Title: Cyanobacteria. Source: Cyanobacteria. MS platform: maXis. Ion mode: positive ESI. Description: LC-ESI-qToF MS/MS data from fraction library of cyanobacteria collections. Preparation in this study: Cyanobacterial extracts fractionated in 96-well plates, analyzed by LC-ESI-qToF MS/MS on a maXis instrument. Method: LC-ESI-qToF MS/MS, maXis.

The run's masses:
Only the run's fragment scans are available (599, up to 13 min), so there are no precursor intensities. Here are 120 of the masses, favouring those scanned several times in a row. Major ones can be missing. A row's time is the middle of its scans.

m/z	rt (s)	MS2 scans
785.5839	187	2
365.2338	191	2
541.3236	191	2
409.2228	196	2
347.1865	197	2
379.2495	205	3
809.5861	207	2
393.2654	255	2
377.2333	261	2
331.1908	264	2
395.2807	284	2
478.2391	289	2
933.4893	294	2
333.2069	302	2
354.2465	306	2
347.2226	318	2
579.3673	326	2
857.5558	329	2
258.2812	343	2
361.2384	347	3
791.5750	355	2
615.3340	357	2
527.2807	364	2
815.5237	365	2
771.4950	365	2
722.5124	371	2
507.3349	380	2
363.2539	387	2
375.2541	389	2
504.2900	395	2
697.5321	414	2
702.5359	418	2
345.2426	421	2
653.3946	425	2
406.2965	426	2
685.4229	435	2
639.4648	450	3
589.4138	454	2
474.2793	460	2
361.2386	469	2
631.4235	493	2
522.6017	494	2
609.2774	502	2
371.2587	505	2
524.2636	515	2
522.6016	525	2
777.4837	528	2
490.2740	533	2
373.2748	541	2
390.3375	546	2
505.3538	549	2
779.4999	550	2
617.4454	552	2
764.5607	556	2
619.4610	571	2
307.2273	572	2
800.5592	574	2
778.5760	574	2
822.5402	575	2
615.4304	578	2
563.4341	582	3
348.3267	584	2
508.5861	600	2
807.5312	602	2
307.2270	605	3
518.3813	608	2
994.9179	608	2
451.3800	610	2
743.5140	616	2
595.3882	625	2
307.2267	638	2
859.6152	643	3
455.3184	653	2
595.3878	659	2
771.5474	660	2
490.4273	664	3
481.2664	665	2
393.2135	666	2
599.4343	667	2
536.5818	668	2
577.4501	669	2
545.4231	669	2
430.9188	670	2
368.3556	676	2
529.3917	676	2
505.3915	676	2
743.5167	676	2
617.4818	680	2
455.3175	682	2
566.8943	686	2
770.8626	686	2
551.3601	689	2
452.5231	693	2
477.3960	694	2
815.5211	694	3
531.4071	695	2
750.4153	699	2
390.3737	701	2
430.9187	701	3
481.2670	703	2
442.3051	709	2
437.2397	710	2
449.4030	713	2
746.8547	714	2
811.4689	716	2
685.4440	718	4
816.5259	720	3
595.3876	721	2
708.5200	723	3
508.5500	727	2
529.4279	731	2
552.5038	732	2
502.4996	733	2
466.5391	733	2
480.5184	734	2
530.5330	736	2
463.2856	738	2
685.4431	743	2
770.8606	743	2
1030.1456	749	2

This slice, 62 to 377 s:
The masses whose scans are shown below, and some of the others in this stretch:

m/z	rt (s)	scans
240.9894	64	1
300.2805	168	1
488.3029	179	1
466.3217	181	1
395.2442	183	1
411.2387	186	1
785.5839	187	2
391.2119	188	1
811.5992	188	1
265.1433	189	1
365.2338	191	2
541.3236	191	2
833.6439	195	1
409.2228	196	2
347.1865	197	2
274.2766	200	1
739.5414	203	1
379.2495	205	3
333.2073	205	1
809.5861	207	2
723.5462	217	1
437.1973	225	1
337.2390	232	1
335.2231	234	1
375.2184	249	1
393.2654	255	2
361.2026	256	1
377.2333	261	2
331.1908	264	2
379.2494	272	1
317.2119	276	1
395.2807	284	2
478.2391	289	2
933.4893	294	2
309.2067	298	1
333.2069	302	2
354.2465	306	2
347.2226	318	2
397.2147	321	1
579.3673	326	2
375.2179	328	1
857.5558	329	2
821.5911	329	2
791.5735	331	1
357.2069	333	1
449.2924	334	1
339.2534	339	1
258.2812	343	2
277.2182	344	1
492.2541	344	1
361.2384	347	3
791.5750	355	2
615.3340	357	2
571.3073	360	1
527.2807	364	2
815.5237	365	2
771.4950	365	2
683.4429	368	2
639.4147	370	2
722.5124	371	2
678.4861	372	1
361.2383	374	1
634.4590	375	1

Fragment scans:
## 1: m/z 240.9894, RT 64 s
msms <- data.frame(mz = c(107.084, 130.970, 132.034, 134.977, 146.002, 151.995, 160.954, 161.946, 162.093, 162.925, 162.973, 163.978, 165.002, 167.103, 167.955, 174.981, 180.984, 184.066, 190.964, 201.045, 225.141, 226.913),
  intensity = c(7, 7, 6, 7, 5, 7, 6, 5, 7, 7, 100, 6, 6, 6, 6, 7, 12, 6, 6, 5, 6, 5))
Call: Reads as inorganic or metal-containing ion. This scan alone may not settle the call. (p = 0.76)

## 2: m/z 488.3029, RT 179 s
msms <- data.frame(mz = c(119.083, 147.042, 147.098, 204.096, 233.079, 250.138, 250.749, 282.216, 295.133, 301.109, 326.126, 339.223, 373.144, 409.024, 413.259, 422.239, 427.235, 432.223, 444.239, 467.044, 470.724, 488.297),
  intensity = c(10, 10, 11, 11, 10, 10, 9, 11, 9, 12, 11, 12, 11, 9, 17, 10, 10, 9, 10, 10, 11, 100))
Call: Tentative composition C26H43NNaO6+. This scan alone may not settle the call.

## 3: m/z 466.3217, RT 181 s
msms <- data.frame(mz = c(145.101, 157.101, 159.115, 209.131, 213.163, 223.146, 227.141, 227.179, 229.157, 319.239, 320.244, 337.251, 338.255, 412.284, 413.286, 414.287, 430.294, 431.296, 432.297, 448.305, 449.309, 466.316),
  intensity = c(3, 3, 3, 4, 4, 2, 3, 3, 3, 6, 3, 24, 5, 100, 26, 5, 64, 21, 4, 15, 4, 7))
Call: [M+H]+ of C26H43NO6: glycocholic acid, CC(CCC(=O)NCC(=O)O)C1CCC2C3C(O)CC4CC(O)CCC4(C)C3CC(O)C12C. (p = 0.90). Likely class: Steroids and steroid derivatives.
Chance of each structure for C26H43NO6 [M+H]+: 0.90 glycocholic acid, CC(CCC(=O)NCC(=O)O)C1CCC2C3C(O)CC4CC(O)CCC4(C)C3CC(O)C12C; 0.10 none of these
Assigned peaks: 209.131 C16H17+; 319.239 C24H31+; 337.251 C24H33O+; 412.284 C26H38NO3+ (3 H2O lost); 430.294 C26H40NO4+ (2 H2O lost); 448.305 C26H42NO5+ (H2O lost); 466.316 C26H44NO6+ precursor

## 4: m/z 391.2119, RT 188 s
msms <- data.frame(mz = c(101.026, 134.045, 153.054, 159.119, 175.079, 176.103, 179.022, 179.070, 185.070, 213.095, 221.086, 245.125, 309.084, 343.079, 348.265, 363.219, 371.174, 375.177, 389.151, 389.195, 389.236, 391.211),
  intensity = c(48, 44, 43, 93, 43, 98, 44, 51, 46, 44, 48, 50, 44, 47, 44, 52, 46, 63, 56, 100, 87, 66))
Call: Tentative composition C22H31O6+. This scan alone may not settle the call. Some main peaks are unassigned, so the spectrum may be mixed.

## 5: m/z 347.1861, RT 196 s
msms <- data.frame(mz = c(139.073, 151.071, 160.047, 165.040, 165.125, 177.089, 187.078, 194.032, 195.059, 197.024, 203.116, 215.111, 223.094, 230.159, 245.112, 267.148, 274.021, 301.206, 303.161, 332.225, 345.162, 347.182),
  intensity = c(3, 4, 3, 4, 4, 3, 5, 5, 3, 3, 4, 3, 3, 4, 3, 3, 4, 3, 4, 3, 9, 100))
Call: Tentative composition C18H28NaO5+. This ion alone may not settle the call.

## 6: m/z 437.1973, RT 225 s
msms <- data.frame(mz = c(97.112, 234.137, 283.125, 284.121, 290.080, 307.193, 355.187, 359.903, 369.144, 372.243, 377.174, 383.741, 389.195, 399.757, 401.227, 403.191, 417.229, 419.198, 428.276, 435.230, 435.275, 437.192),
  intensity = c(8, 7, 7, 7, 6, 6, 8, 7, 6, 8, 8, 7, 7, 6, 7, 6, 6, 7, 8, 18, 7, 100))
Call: Tentative composition C24H30NaO6+. This ion alone may not settle the call.

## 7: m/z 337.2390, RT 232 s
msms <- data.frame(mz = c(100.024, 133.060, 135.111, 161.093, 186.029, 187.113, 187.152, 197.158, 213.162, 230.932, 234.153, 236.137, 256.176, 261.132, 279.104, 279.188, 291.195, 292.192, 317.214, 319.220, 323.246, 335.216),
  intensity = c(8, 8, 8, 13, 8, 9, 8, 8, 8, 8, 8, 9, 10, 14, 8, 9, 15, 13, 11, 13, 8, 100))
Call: Tentative composition C20H33O4+. This scan alone may not settle the call. Some main peaks are unassigned, so the spectrum may be mixed.

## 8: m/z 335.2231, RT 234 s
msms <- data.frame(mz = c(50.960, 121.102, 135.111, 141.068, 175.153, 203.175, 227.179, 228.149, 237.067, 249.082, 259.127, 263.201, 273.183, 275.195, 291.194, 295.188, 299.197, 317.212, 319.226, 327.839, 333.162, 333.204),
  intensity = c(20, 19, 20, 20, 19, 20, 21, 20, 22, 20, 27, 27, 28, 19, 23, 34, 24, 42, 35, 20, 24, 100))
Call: Tentative composition C20H31O4+.

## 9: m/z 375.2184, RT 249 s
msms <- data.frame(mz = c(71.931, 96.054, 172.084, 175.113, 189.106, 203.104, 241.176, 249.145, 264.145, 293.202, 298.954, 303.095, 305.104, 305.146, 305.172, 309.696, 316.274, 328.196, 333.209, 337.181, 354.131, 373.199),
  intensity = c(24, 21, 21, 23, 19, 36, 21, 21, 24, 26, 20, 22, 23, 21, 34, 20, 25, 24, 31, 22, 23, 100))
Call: Tentative composition C20H32NaO5+. This ion alone may not settle the call.

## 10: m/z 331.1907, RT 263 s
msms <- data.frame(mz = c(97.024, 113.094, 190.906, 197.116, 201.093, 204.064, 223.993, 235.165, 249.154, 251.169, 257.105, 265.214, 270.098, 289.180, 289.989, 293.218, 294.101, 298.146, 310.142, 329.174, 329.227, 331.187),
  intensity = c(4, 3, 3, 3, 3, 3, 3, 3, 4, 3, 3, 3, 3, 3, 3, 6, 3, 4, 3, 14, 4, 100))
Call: Tentative composition C18H28NaO4+. This scan alone may not settle the call.

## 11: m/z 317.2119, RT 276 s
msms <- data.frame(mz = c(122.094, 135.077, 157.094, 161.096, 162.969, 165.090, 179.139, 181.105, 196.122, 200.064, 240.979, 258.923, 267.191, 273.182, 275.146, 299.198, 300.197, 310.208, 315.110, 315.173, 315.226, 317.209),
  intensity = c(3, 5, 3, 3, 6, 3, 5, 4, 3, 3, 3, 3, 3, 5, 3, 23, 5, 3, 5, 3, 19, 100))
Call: Tentative composition C20H29O3+.

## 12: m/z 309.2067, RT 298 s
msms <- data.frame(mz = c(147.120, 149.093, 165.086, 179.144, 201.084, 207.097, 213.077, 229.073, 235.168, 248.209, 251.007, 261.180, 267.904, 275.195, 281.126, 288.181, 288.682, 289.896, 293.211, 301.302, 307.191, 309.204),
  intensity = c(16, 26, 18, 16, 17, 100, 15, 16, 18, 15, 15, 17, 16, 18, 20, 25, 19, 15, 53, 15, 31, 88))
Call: Tentative composition C16H30NaO4+. This scan alone may not settle the call.

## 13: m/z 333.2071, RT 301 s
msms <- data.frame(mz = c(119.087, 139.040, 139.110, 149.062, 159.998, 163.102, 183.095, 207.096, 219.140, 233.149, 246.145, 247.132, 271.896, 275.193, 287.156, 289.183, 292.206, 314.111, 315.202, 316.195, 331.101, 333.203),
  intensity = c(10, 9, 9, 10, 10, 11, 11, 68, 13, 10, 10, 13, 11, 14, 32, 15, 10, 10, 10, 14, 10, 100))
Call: Tentative composition C18H30NaO4+. This scan alone may not settle the call. Some main peaks are unassigned, so the spectrum may be mixed.

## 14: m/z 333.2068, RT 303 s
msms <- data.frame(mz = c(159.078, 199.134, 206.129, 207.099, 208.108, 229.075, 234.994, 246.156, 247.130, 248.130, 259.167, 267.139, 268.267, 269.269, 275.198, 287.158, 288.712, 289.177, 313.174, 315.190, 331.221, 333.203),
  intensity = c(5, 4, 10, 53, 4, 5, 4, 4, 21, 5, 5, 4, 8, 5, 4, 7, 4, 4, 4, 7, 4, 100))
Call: Tentative composition C20H29O4+.

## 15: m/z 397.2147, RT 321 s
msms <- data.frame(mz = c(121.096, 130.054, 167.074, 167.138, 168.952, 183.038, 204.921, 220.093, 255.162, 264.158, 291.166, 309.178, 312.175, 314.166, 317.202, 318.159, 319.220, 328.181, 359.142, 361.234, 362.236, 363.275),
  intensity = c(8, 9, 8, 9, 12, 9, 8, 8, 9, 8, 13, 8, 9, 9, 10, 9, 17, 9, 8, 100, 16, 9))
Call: Tentative composition C23H34KO3+. This ion alone may not settle the call. Some main peaks are unassigned, so the spectrum may be mixed.

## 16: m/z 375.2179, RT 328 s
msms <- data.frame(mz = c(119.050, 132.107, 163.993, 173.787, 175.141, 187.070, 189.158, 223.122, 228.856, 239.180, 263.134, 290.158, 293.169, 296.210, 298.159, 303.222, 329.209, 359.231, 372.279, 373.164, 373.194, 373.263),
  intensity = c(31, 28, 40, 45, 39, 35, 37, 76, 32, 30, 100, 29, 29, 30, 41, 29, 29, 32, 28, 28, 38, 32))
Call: Tentative composition C20H32NaO5+. This scan alone may not settle the call.

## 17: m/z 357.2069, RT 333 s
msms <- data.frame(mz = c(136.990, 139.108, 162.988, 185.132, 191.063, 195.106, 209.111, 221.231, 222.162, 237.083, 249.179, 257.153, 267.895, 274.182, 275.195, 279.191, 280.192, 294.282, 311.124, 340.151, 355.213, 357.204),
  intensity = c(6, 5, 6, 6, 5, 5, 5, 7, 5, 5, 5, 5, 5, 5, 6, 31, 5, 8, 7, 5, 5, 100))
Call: Tentative composition C20H30NaO4+. This ion alone may not settle the call.

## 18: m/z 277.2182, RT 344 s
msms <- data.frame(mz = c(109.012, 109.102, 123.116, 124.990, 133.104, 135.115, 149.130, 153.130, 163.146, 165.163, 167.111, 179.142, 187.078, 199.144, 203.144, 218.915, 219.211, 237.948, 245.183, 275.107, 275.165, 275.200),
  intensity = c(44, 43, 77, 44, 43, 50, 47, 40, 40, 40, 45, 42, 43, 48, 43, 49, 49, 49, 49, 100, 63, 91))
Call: Tentative composition C18H29O2+. This scan alone may not settle the call. Some main peaks are unassigned, so the spectrum may be mixed.

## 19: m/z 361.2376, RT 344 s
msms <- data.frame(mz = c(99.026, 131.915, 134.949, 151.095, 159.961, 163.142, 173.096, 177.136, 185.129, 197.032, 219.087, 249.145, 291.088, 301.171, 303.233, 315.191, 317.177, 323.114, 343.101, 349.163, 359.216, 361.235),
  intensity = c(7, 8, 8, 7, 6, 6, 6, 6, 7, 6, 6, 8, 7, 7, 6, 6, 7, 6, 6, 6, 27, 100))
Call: Tentative composition C22H33O4+. This scan alone may not settle the call.

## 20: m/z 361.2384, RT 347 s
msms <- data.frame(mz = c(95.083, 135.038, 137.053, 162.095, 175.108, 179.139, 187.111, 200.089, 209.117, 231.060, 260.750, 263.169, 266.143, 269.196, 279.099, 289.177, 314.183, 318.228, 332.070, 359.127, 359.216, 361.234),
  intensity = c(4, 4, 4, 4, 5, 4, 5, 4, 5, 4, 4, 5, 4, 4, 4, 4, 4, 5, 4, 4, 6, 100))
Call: Tentative composition C22H33O4+. This scan alone may not settle the call.

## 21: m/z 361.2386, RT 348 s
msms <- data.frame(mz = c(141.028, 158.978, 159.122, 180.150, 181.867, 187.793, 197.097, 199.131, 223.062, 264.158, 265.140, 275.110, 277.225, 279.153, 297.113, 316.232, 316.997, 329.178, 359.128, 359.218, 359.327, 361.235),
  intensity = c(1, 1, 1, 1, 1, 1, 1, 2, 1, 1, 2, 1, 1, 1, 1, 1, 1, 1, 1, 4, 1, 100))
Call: Tentative composition C22H33O4+. This scan alone may not settle the call.

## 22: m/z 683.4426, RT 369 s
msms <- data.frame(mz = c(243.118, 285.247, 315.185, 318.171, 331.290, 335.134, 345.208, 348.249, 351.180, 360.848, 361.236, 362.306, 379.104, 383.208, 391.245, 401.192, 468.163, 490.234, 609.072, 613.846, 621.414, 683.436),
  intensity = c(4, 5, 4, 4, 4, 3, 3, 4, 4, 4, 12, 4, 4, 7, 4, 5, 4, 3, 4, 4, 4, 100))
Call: Tentative composition C35H64NaO11+. This ion alone may not settle the call. (p = 0.66).
Assigned peaks: 345.208 C21H29O4+; 391.245 C21H36NaO5+; 683.436 C35H64NaO11+ precursor

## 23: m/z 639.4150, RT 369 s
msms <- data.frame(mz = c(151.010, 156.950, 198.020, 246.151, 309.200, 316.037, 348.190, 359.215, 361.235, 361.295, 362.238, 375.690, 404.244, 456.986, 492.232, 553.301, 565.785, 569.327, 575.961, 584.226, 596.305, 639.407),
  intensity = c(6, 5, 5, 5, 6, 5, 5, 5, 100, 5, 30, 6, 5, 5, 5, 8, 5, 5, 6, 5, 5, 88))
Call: [M+Na]+ of C33H60O10; a weak lead is Nonoxynol-9, CCCCCCCCCc1ccc(OCCOCCOCCOCCOCCOCCOCCOCCOCCO)cc1 or something close to it. This ion alone may not settle the call. (p = 0.53).
Assigned peaks: 359.215 C20H32NaO4+; 361.235 C20H34NaO4+; 361.295 C20H41O5+; 553.301 C27H46NaO10+ (C6H14 lost); 569.327 C28H50NaO10+ (C5H10 lost); 639.407 C33H60NaO10+ precursor

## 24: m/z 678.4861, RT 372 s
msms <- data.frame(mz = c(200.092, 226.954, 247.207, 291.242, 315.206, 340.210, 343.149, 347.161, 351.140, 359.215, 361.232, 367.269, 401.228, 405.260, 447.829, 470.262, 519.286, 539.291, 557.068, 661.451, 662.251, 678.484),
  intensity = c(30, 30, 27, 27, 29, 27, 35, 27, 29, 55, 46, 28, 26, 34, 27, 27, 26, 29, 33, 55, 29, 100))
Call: Tentative composition C35H68NO11+. This scan alone may not settle the call.

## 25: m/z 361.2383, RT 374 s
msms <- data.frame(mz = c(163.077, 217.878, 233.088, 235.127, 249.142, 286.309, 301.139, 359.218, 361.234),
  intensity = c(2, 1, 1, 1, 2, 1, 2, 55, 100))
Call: Tentative composition C22H33O4+. This scan alone may not settle the call.

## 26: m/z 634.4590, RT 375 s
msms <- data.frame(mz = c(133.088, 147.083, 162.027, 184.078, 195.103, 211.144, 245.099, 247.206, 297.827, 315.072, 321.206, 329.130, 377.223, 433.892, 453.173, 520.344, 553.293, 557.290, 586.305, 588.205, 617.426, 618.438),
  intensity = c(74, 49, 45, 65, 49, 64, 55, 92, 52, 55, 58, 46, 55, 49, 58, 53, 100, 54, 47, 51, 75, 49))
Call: Tentative composition C33H64NO10+. This scan alone may not settle the call.

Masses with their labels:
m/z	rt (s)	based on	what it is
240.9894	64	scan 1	probably an inorganic or metal-containing ion
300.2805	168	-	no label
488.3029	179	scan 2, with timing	probably [M+Na]+ of the molecule that gives 466.3217 (glycocholic acid)
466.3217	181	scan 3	glycocholic acid, C26H43NO6 [M+H]+
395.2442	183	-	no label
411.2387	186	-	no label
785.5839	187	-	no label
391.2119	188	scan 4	tentatively C22H31O6+ (the spectrum may be mixed)
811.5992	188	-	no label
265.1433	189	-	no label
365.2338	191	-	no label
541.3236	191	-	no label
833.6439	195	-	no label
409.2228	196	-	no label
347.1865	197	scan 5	tentatively C18H28NaO5+
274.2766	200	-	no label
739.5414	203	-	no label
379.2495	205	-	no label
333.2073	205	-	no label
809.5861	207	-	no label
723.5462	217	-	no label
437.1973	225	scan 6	tentatively C24H30NaO6+
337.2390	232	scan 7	tentatively C20H33O4+ (the spectrum may be mixed)
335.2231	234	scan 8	tentatively C20H31O4+
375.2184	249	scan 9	tentatively C20H32NaO5+
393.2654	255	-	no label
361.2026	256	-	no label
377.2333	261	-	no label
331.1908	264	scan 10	tentatively C18H28NaO4+
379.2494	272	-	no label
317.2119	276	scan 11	tentatively C20H29O3+
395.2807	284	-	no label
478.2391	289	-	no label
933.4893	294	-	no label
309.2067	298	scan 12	tentatively C16H30NaO4+
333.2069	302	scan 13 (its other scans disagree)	tentatively C18H30NaO4+ (the spectrum may be mixed)
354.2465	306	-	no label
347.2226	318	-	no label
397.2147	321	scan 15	tentatively C23H34KO3+ (the spectrum may be mixed)
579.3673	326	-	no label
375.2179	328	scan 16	tentatively C20H32NaO5+
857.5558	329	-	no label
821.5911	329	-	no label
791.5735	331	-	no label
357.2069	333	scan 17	tentatively C20H30NaO4+
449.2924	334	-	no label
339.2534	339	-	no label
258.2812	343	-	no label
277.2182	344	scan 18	tentatively C18H29O2+ (the spectrum may be mixed)
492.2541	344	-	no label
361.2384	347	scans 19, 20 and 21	tentatively C22H33O4+
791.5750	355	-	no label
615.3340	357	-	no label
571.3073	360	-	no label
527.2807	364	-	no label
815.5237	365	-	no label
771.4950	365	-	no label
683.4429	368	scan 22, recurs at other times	tentatively C35H64NaO11+ (perhaps background, or a peak's tail)
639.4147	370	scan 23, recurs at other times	tentatively Nonoxynol-9 or an isomer, C33H60O10 [M+Na]+, usually a lab contaminant (perhaps background, or a peak's tail)
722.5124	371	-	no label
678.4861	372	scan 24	tentatively C35H68NO11+
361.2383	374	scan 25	tentatively C22H33O4+
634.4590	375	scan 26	tentatively C33H64NO10+

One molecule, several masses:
- At 181 s, 2 masses probably come from one molecule, glycocholic acid (C26H43NO6): 466.3217 [M+H]+ and 488.3029 [M+Na]+.